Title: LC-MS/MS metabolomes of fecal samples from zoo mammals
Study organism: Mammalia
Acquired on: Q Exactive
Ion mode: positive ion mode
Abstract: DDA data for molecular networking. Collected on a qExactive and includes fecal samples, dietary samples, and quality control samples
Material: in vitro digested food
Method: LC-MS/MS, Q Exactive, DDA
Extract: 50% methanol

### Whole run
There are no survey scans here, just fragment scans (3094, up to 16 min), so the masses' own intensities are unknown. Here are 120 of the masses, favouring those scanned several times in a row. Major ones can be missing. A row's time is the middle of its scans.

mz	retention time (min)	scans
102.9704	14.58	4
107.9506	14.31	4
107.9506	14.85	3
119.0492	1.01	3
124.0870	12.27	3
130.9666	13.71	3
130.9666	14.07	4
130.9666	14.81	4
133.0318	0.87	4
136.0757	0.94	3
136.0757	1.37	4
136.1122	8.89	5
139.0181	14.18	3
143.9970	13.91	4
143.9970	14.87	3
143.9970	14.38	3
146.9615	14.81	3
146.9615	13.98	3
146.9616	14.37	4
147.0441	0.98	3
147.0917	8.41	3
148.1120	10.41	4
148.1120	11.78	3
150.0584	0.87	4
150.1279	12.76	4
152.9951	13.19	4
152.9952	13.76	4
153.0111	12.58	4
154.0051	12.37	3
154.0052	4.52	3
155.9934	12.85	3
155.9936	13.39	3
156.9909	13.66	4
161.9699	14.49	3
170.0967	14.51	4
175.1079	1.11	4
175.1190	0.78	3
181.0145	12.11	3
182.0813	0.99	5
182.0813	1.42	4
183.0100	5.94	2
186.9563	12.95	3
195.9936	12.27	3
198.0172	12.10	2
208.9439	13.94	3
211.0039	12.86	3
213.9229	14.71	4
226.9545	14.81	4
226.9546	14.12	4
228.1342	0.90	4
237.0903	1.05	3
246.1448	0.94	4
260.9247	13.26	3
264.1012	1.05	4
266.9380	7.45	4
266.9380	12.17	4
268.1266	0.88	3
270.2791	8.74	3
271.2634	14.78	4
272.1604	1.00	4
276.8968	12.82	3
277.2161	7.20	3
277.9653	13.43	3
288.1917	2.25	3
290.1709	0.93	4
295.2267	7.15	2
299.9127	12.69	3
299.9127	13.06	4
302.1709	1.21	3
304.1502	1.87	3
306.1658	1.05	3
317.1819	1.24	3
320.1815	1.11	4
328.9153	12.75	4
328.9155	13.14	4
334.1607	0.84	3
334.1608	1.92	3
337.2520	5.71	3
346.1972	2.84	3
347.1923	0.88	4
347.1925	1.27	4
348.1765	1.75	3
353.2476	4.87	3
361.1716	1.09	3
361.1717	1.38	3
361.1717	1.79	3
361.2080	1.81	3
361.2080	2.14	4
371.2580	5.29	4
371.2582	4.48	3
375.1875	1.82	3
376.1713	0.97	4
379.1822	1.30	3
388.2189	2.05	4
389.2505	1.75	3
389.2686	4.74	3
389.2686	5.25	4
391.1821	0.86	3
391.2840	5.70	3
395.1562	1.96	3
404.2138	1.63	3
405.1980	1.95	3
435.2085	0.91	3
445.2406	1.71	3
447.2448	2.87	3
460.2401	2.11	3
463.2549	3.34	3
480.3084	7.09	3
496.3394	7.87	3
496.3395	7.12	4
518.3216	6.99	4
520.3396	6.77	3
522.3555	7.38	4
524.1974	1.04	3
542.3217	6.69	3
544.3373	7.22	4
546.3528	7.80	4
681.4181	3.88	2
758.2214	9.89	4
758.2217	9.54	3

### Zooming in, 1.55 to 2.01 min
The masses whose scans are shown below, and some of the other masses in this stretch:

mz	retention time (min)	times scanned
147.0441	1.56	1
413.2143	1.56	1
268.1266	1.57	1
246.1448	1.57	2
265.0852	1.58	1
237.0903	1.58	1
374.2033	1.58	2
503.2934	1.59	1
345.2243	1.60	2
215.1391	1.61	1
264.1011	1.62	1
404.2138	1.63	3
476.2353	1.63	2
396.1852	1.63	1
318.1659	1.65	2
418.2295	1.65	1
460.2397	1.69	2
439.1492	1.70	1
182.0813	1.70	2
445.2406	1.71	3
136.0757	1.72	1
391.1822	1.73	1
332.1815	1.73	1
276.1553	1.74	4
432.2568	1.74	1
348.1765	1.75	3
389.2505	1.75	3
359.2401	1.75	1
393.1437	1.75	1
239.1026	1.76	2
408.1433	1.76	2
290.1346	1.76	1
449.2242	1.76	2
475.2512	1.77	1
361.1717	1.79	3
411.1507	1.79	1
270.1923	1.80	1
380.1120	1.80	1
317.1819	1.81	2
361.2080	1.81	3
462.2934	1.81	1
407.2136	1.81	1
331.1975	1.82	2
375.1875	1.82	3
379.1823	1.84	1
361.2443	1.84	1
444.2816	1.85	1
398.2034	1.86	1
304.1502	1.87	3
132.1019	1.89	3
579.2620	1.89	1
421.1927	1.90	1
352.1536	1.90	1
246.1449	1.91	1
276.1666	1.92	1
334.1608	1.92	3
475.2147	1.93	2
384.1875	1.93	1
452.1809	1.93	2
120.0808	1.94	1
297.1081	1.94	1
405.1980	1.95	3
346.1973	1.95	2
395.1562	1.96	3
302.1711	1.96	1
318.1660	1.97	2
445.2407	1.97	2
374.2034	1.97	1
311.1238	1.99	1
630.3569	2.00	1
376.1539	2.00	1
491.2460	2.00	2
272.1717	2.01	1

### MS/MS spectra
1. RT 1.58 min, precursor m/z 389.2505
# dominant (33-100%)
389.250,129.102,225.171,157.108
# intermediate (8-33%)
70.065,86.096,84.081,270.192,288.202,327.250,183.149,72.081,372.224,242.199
Fragment formulas: 225.171 C11H21N4O+, 157.108 C6H13N4O+, 129.102 C6H13N2O+, 86.096 C5H12N+, 84.081 C5H10N+, 70.065 C4H8N+. C16H33N6O5+; most likely C16H32N6O5 as [M+H]+. No structure assigned. Estimated probability 0.98.
Chance of each structure for C16H32N6O5 [M+H]+: Arg-Ile-Thr, CCC(C)C(NC(=O)C(N)CCCN=C(N)N)C(=O)NC(C(=O)O)C(C)O 6%; Arg-Leu-Thr, CC(C)CC(NC(=O)C(N)CCCN=C(N)N)C(=O)NC(C(=O)O)C(C)O 4%; other 90%

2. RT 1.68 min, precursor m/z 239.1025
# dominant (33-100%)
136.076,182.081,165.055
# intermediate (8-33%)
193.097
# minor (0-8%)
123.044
Assigned product ions: 182.081 C9H12NO3+, 136.076 C8H10NO+. Gly-Tyr, C11H14N2O4, [M+H]+, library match (level 2). SMILES NCC(O)=NC(Cc1ccc(O)cc1)C(=O)O. Compound class: Organic acids and derivatives / Carboxylic acids and derivatives.

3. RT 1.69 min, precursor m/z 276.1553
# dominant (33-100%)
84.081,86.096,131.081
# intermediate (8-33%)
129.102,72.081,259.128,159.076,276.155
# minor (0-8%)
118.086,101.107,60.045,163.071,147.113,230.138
Assigned ions: 259.128 C11H19N2O5+, 131.081 C5H11N2O2+, 129.102 C6H13N2O+, 86.096 C5H12N+, 84.081 C5H10N+, 72.081 C4H10N+. Ion formula C11H22N3O5+; adduct and structure open. Estimated probability 1.00.

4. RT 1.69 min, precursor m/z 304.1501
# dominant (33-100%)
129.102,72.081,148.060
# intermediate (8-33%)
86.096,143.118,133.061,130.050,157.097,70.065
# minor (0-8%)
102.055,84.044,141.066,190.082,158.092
Peaks explained: 129.102 C6H13N2O+, 72.081 C4H10N+. Tentatively Val-Gly-Glu, CC(C)C(N)C(=O)NCC(=O)NC(CCC(=O)O)C(=O)O or a related isomer (C12H21N3O6, [M+H]+). Estimated probability 0.52.
Chance of each structure for C12H21N3O6 [M+H]+: Val-Gly-Glu, CC(C)C(N)C(=O)NCC(=O)NC(CCC(=O)O)C(=O)O 30%; Gly-Val-Glu, CC(C)C(NC(=O)CN)C(=O)NC(CCC(=O)O)C(=O)O 3%; other 67%

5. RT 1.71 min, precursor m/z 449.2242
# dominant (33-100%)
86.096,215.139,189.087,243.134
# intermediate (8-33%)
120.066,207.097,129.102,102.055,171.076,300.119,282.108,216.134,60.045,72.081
Assigned product ions: 215.139 C10H19N2O3+, 86.096 C5H12N+. C18H33N4O9+; most likely C18H32N4O9 as [M+H]+. No structure assigned. Estimated probability 0.99. Likely class: Polypeptides.
Chance of each structure for C18H32N4O9 [M+H]+: CC(C)CC(N)C(=O)NC(CCC(=O)O)C(=O)NC(CO)C(=O)NC(C(=O)O)C(C)O (in silico) 10%; CCC(C)C(N)C(=O)NC(CCC(=O)O)C(=O)NC(CO)C(=O)NC(C(=O)O)C(C)O (in silico) 5%; other 85%

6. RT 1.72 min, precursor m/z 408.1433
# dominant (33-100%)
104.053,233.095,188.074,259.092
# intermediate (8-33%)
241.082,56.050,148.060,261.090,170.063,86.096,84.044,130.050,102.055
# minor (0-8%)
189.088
Peaks explained: 233.095 C9H17N2O3S+, 104.053 C4H10NS+. C15H26N3O8S+; most likely C15H25N3O8S as [M+H]+. No structure assigned. Estimated probability 1.00.
Chance of each structure for C15H25N3O8S [M+H]+: Met-Glu-Glu, CSCCC(N)C(=O)NC(CCC(=O)O)C(=O)NC(CCC(=O)O)C(=O)O 45%; other 55%

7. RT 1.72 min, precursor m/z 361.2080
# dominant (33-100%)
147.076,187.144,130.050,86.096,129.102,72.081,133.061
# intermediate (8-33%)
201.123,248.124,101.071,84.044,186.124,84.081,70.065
Fragments: 187.144 C9H19N2O2+, 147.076 C5H11N2O3+, 130.050 C5H8NO3+, 86.096 C5H12N+. C15H29N4O6+; most likely C15H28N4O6 as [M+H]+. No structure assigned. Estimated probability 0.96. Likely class: Polypeptides.

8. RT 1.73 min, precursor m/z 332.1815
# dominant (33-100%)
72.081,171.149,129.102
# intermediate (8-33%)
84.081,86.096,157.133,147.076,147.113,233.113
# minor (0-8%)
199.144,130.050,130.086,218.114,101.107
Assigned product ions: 171.149 C9H19N2O+, 129.102 C6H13N2O+, 72.081 C4H10N+. C14H26N3O6+; most likely C14H25N3O6 as [M+H]+. No structure assigned. Estimated probability 0.97.
Chance of each structure for C14H25N3O6 [M+H]+: Val-Val-Asp, CC(C)C(N)C(=O)NC(C(=O)NC(CC(=O)O)C(=O)O)C(C)C 16%; other 84%

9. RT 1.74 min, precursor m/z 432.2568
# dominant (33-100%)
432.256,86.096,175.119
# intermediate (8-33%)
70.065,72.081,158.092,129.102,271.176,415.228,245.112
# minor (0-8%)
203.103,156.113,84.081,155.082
Peaks explained: 175.119 C6H15N4O2+, 86.096 C5H12N+, 70.065 C4H8N+. Tentative composition C17H34N7O6+. Estimated probability 0.58.

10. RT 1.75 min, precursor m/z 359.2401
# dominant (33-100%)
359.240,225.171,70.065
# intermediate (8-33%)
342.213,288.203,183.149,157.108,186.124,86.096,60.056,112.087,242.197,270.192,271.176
Peaks explained: 342.213 C15H28N5O4+, 225.171 C11H21N4O+, 70.065 C4H8N+. C15H31N6O4+; most likely C15H30N6O4 as [M+H]+. No structure assigned. Estimated probability 0.95. Likely class: Polypeptides.
Chance of each structure for C15H30N6O4 [M+H]+: Arg-Leu-Ala, CC(C)CC(NC(=O)C(N)CCCN=C(N)N)C(=O)NC(C)C(=O)O 16%; Arg-Ile-Ala, CCC(C)C(NC(=O)C(N)CCCN=C(N)N)C(=O)NC(C)C(=O)O 9%; other 75%

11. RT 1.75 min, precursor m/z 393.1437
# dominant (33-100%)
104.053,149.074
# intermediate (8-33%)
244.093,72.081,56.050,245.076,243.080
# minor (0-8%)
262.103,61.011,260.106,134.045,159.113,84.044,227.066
Fragments: 149.074 C5H13N2OS+, 104.053 C4H10NS+. Tentatively Met-Gln-Asp, CSCCC(N)C(=O)NC(CCC(N)=O)C(=O)NC(CC(=O)O)C(=O)O or a related isomer (C14H24N4O7S, [M+H]+). Estimated probability 0.52.
Chance of each structure for C14H24N4O7S [M+H]+: Met-Gln-Asp, CSCCC(N)C(=O)NC(CCC(N)=O)C(=O)NC(CC(=O)O)C(=O)O 40%; other 60%

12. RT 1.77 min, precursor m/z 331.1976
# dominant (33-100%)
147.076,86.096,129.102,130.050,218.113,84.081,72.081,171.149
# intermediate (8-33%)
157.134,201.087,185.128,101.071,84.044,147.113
Peaks explained: 147.076 C5H11N2O3+, 86.096 C5H12N+. C14H27N4O5+; most likely C14H26N4O5 as [M+H]+. No structure assigned. Estimated probability 0.95. Likely class: Polypeptides.
Chance of each structure for C14H26N4O5 [M+H]+: Ala-Leu-Gln, CC(C)CC(NC(=O)C(C)N)C(=O)NC(CCC(N)=O)C(=O)O 25%; Ala-Ile-Gln, CCC(C)C(NC(=O)C(C)N)C(=O)NC(CCC(N)=O)C(=O)O 11%; other 64%

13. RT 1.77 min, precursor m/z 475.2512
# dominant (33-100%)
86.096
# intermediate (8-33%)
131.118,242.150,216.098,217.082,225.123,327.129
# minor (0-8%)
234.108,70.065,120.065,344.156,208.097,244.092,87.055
Fragment formulas: 242.150 C11H20N3O3+, 225.123 C11H17N2O3+, 217.082 C8H13N2O5+, 216.098 C8H14N3O4+, 131.118 C6H15N2O+, 86.096 C5H12N+. C19H35N6O8+; most likely C19H34N6O8 as [M+H]+. No structure assigned. Estimated probability 0.96. Likely class: Polypeptides.
Chance of each structure for C19H34N6O8 [M+H]+: CC(C)CC(N)C(=O)NC(CCC(N)=O)C(=O)NC(CCC(N)=O)C(=O)NC(CO)C(=O)O (in silico) 8%; CCC(C)C(N)C(=O)NC(CCC(N)=O)C(=O)NC(CCC(N)=O)C(=O)NC(CO)C(=O)O (in silico) 4%; other 88%

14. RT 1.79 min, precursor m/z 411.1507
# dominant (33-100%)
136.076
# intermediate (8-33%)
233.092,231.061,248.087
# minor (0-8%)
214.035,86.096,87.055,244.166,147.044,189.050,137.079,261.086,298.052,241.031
Peaks explained: 248.087 C8H14N3O6+, 233.092 C12H13N2O3+, 231.061 C8H11N2O6+, 214.035 C8H8NO6+, 136.076 C8H10NO+, 86.096 C5H12N+. C17H23N4O8+; most likely C17H22N4O8 as [M+H]+. No structure assigned. Estimated probability 0.76.
Chance of each structure for C17H22N4O8 [M+H]+: Tyr-Asp-Asn, NC(=O)CC(NC(=O)C(CC(=O)O)NC(=O)C(N)Cc1ccc(O)cc1)C(=O)O 15%; Tyr-Asn-Asp, NC(=O)CC(NC(=O)C(N)Cc1ccc(O)cc1)C(=O)NC(CC(=O)O)C(=O)O 14%; Asn-Tyr-Asp, NC(=O)CC(N)C(=O)NC(Cc1ccc(O)cc1)C(=O)NC(CC(=O)O)C(=O)O 10%; Asp-Tyr-Asn, NC(=O)CC(NC(=O)C(Cc1ccc(O)cc1)NC(=O)C(N)CC(=O)O)C(=O)O 7%; other 54%

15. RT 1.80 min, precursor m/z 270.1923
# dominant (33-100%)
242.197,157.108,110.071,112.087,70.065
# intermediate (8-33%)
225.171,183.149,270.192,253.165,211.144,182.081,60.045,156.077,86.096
Fragment formulas: 242.197 C11H24N5O+, 225.171 C11H21N4O+, 157.108 C6H13N4O+, 112.087 C5H10N3+, 110.071 C5H8N3+, 70.065 C4H8N+. Ion formula C12H24N5O2+; adduct and structure open. Estimated probability 0.93. Likely class: Carboxylic acids and derivatives.

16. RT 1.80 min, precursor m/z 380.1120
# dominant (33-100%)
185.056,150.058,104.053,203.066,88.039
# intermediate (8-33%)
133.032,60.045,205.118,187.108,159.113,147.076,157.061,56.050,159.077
Assigned product ions: 185.056 C7H9N2O4+, 150.058 C5H12NO2S+. C13H22N3O8S+; most likely C13H21N3O8S as [M+H]+. No structure assigned. Estimated probability 0.96. Likely class: Polypeptides.
Chance of each structure for C13H21N3O8S [M+H]+: Asp-Asp-Met, CSCCC(NC(=O)C(CC(=O)O)NC(=O)C(N)CC(=O)O)C(=O)O 51%; other 49%

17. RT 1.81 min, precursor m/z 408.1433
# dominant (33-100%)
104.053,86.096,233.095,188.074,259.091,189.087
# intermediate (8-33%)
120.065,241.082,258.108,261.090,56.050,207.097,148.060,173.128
Peaks explained: 104.053 C4H10NS+, 86.096 C5H12N+. C15H26N3O8S+; most likely C15H25N3O8S as [M+H]+. No structure assigned. Estimated probability 0.95.
Chance of each structure for C15H25N3O8S [M+H]+: Met-Glu-Glu, CSCCC(N)C(=O)NC(CCC(=O)O)C(=O)NC(CCC(=O)O)C(=O)O 45%; other 55%

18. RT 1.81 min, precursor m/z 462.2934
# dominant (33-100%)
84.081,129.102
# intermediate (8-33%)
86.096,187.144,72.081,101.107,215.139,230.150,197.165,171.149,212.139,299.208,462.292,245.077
Tentative composition C20H40N5O7+. Another ion of the same compound would help confirm this. Estimated probability 0.54.

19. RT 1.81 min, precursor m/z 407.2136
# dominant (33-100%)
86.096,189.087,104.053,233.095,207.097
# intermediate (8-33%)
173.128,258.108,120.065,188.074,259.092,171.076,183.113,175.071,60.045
Fragments: 189.087 C7H13N2O4+, 86.096 C5H12N+. Tentative composition C16H31N4O8+. Estimated probability 0.79.

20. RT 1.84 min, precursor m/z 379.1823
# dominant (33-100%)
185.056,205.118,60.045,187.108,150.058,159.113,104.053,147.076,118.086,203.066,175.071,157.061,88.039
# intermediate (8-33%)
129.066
Fragments: 205.118 C8H17N2O4+, 187.108 C8H15N2O3+, 185.056 C7H9N2O4+, 159.113 C7H15N2O2+, 147.076 C5H11N2O3+, 60.045 C2H6NO+. C14H27N4O8+; most likely C14H26N4O8 as [M+H]+. No structure assigned. Estimated probability 0.95. Likely class: Polypeptides.
Chance of each structure for C14H26N4O8 [M+H]+: CC(C)C(NC(=O)C(CO)NC(=O)C(CO)NC(=O)C(N)CO)C(=O)O (in silico) 20%; CC(C)C(NC(=O)C(N)CO)C(=O)NC(CO)C(=O)NC(CO)C(=O)O 4%; other 76%

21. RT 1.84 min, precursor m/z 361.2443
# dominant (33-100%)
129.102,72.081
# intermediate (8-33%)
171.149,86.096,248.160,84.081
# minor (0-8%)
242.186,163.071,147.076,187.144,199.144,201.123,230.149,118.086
Assigned product ions: 171.149 C9H19N2O+, 129.102 C6H13N2O+, 72.081 C4H10N+. C16H33N4O5+; most likely C16H32N4O5 as [M+H]+. No structure assigned. Estimated probability 0.96. Likely class: Polypeptides.

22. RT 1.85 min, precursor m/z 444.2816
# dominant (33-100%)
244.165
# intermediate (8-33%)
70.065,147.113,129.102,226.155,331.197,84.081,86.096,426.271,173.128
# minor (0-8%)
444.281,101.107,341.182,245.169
Fragments: 244.165 C11H22N3O3+, 70.065 C4H8N+. C20H38N5O6+; most likely C20H37N5O6 as [M+H]+. No structure assigned. Estimated probability 0.98. Likely class: Polypeptides.

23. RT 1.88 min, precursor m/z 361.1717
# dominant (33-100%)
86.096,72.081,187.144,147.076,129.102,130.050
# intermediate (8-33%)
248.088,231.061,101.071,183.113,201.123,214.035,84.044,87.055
Peaks explained: 86.096 C5H12N+, 72.081 C4H10N+. C14H25N4O7+; most likely C14H24N4O7 as [M+H]+. No structure assigned. Estimated probability 0.96. Likely class: Polypeptides.
Chance of each structure for C14H24N4O7 [M+H]+: Leu-Asn-Asp, CC(C)CC(N)C(=O)NC(CC(N)=O)C(=O)NC(CC(=O)O)C(=O)O 11%; Ile-Asn-Asp, CCC(C)C(N)C(=O)NC(CC(N)=O)C(=O)NC(CC(=O)O)C(=O)O 6%; other 83%

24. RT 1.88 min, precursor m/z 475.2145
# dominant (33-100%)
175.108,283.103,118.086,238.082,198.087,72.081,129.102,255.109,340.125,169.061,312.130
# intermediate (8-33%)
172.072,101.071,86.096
Fragments: 283.103 C11H15N4O5+, 175.108 C7H15N2O3+, 118.086 C5H12NO2+. Tentative composition C18H31N6O9+. Estimated probability 0.56.

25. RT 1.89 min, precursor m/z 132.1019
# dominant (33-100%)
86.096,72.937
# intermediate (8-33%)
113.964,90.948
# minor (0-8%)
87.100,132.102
Losses from the precursor: CH2O2 to 86.096. Tentatively Isoleucine, CCC(C)C(N)C(=O)O or a related isomer (C6H13NO2, [M+H]+). Estimated probability 0.61. Likely class: Carboxylic acids and derivatives.

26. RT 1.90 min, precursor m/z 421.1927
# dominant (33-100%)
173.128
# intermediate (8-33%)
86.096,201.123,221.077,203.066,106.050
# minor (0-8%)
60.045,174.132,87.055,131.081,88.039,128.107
C16H29N4O9+; most likely C16H28N4O9 as [M+H]+. No structure assigned. Estimated probability 1.00. Likely class: Polypeptides.
Chance of each structure for C16H28N4O9 [M+H]+: CC(C)CC(NC(=O)C(N)CO)C(=O)NC(CC(=O)O)C(=O)NC(CO)C(=O)O (in silico) 6%; CCC(C)C(NC(=O)C(N)CO)C(=O)NC(CC(=O)O)C(=O)NC(CO)C(=O)O (in silico) 4%; other 90%

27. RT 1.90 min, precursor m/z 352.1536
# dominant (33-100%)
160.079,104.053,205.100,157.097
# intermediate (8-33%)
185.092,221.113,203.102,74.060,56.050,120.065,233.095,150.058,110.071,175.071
Assigned product ions: 221.113 C8H17N2O5+, 205.100 C8H17N2O2S+, 185.092 C8H13N2O3+, 160.079 C7H14NOS+, 157.097 C7H13N2O2+, 104.053 C4H10NS+. C13H26N3O6S+; most likely C13H25N3O6S as [M+H]+. No structure assigned. Estimated probability 0.95. Likely class: Carboxylic acids and derivatives.
Chance of each structure for C13H25N3O6S [M+H]+: Met-Thr-Thr, CSCCC(N)C(=O)NC(C(=O)NC(C(=O)O)C(C)O)C(C)O 45%; other 55%

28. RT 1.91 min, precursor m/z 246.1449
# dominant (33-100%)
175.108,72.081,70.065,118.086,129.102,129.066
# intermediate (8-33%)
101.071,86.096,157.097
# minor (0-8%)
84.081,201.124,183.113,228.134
Peaks explained: 175.108 C7H15N2O3+, 118.086 C5H12NO2+, 72.081 C4H10N+, 70.065 C4H8N+. Tentatively Ala-Gly-Val, CC(N)C(=O)NCC(=O)NC(C(=O)O)C(C)C or a related isomer (C10H19N3O4, [M+H]+). Estimated probability 0.53.

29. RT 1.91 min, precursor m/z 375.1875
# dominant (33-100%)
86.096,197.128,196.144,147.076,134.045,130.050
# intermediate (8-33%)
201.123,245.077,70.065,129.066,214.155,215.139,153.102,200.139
Peaks explained: 197.128 C10H17N2O2+, 86.096 C5H12N+. Tentatively Leu-Asp-Gln, CC(C)CC(N)C(=O)NC(CC(=O)O)C(=O)NC(CCC(N)=O)C(=O)O or a related isomer (C15H26N4O7, [M+H]+). Estimated probability 0.52. Likely class: Polypeptides.
Chance of each structure for C15H26N4O7 [M+H]+: Leu-Asp-Gln, CC(C)CC(N)C(=O)NC(CC(=O)O)C(=O)NC(CCC(N)=O)C(=O)O 16%; other 84%

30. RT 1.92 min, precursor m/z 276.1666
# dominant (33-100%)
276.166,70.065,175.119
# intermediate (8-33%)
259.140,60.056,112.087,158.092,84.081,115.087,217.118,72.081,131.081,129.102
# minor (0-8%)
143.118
Fragment formulas: 259.140 C10H19N4O4+, 175.119 C6H15N4O2+, 70.065 C4H8N+. C10H22N5O4+; most likely C10H21N5O4 as [M+H]+. No structure assigned. Estimated probability 0.96. Likely class: Carboxylic acids and derivatives.

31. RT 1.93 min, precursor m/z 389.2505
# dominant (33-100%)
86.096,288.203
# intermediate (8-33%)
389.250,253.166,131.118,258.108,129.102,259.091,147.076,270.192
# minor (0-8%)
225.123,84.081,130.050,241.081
Peaks explained: 288.203 C12H26N5O3+, 86.096 C5H12N+. Tentative composition C16H33N6O5+. Estimated probability 0.54.

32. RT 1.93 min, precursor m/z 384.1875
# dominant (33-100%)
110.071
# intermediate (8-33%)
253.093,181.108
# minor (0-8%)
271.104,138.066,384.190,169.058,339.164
Losses from the precursor: C8H13NO5 to 181.108. C16H26N5O6+; most likely C16H25N5O6 as [M+H]+. No structure assigned. Estimated probability 0.99. Likely class: Polypeptides.
Chance of each structure for C16H25N5O6 [M+H]+: CC(C)CC(NC(=O)C(CC(=O)O)NC(=O)C(N)Cc1cnc[nH]1)C(=O)O 7%; CCC(C)C(NC(=O)C(CC(=O)O)NC(=O)C(N)Cc1cnc[nH]1)C(=O)O 6%; other 87%

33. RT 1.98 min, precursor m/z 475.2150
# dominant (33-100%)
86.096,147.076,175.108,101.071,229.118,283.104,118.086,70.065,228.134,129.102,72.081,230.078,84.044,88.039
By mass alone: 147.076 C5H11N2O3+, 118.086 C5H12NO2+, 101.071 C4H9N2O+, 86.096 C5H12N+, 70.065 C4H8N+. Commonly read as 70.065 (proline immonium), though other structures fit. No confident formula. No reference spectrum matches.

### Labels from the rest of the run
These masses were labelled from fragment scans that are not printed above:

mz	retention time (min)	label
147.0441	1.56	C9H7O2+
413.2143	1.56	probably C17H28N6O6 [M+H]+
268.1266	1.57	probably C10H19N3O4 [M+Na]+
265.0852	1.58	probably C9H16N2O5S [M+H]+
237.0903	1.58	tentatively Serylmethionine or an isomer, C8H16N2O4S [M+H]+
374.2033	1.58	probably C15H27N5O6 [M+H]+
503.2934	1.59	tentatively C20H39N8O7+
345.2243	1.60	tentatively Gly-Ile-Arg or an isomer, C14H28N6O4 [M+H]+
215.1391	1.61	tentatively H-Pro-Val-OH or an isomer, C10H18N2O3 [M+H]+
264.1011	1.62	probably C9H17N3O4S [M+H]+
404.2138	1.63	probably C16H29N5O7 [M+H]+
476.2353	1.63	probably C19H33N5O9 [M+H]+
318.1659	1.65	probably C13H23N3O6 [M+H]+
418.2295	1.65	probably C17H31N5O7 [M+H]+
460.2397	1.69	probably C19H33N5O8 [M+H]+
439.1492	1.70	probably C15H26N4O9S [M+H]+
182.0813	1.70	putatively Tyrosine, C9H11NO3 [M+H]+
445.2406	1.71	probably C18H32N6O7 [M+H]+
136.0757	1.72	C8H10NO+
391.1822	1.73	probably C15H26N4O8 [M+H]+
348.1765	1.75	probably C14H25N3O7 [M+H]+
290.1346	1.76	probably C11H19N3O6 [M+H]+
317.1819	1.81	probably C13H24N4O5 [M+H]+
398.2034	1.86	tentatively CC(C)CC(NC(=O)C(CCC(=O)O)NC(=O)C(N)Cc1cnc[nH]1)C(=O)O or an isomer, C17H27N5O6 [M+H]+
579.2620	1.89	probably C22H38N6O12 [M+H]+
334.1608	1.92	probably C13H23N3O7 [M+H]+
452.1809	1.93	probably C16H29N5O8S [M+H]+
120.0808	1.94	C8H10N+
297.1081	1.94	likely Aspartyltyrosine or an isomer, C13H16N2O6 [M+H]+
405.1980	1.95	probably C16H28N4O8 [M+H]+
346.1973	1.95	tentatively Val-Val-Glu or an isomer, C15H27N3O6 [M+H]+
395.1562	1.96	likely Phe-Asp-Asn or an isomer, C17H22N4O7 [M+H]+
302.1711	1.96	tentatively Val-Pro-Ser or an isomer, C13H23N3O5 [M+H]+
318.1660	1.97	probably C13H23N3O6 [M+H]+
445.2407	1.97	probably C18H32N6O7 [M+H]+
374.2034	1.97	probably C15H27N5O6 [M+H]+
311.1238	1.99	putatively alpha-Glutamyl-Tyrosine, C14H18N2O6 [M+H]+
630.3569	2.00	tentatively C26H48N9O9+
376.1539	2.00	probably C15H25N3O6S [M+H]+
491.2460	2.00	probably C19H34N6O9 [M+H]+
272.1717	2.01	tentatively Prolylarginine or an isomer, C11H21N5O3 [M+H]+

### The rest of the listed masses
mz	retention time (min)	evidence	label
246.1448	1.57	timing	probably [M+H]+ of the molecule that gives 268.1266 (C10H19N3O4)
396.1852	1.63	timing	probably [M+Na]+ of the molecule that gives 374.2033 (C15H27N5O6)
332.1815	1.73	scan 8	probably C14H25N3O6 [M+H]+
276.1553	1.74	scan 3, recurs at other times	C11H22N3O5+ (perhaps background, or a peak's tail)
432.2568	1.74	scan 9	tentatively C17H34N7O6+
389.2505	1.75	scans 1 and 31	probably C16H32N6O5 [M+H]+
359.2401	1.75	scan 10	probably C15H30N6O4 [M+H]+
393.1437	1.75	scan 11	tentatively Met-Gln-Asp or an isomer, C14H24N4O7S [M+H]+
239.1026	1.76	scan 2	putatively Gly-Tyr, C11H14N2O4 [M+H]+
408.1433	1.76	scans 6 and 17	probably C15H25N3O8S [M+H]+
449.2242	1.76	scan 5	probably C18H32N4O9 [M+H]+
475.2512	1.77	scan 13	probably C19H34N6O8 [M+H]+
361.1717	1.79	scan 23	probably C14H24N4O7 [M+H]+
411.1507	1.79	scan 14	probably C17H22N4O8 [M+H]+
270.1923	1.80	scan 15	C12H24N5O2+
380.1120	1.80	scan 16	probably C13H21N3O8S [M+H]+
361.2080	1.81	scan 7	probably C15H28N4O6 [M+H]+
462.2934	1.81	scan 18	tentatively C20H40N5O7+
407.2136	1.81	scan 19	tentatively C16H31N4O8+
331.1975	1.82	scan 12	probably C14H26N4O5 [M+H]+
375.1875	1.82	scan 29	tentatively Leu-Asp-Gln or an isomer, C15H26N4O7 [M+H]+
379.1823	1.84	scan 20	probably C14H26N4O8 [M+H]+
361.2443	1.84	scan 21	probably C16H32N4O5 [M+H]+
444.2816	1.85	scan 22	probably C20H37N5O6 [M+H]+
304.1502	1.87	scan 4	tentatively Val-Gly-Glu or an isomer, C12H21N3O6 [M+H]+
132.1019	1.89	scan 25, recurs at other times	tentatively Isoleucine or an isomer, C6H13NO2 [M+H]+ (perhaps background, or a peak's tail)
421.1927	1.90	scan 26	probably C16H28N4O9 [M+H]+
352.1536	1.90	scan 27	probably C13H25N3O6S [M+H]+
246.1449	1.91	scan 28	tentatively Ala-Gly-Val or an isomer, C10H19N3O4 [M+H]+
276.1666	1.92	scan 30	probably C10H21N5O4 [M+H]+
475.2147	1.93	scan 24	tentatively C18H31N6O9+
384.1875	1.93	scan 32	probably C16H25N5O6 [M+H]+

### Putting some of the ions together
- At 1.57 min, 2 masses probably come from one molecule, C10H19N3O4: 268.1266 [M+Na]+ and 246.1448 [M+H]+.
- At 1.58 min, 2 masses probably come from one molecule, C15H27N5O6: 374.2033 [M+H]+ and 396.1852 [M+Na]+.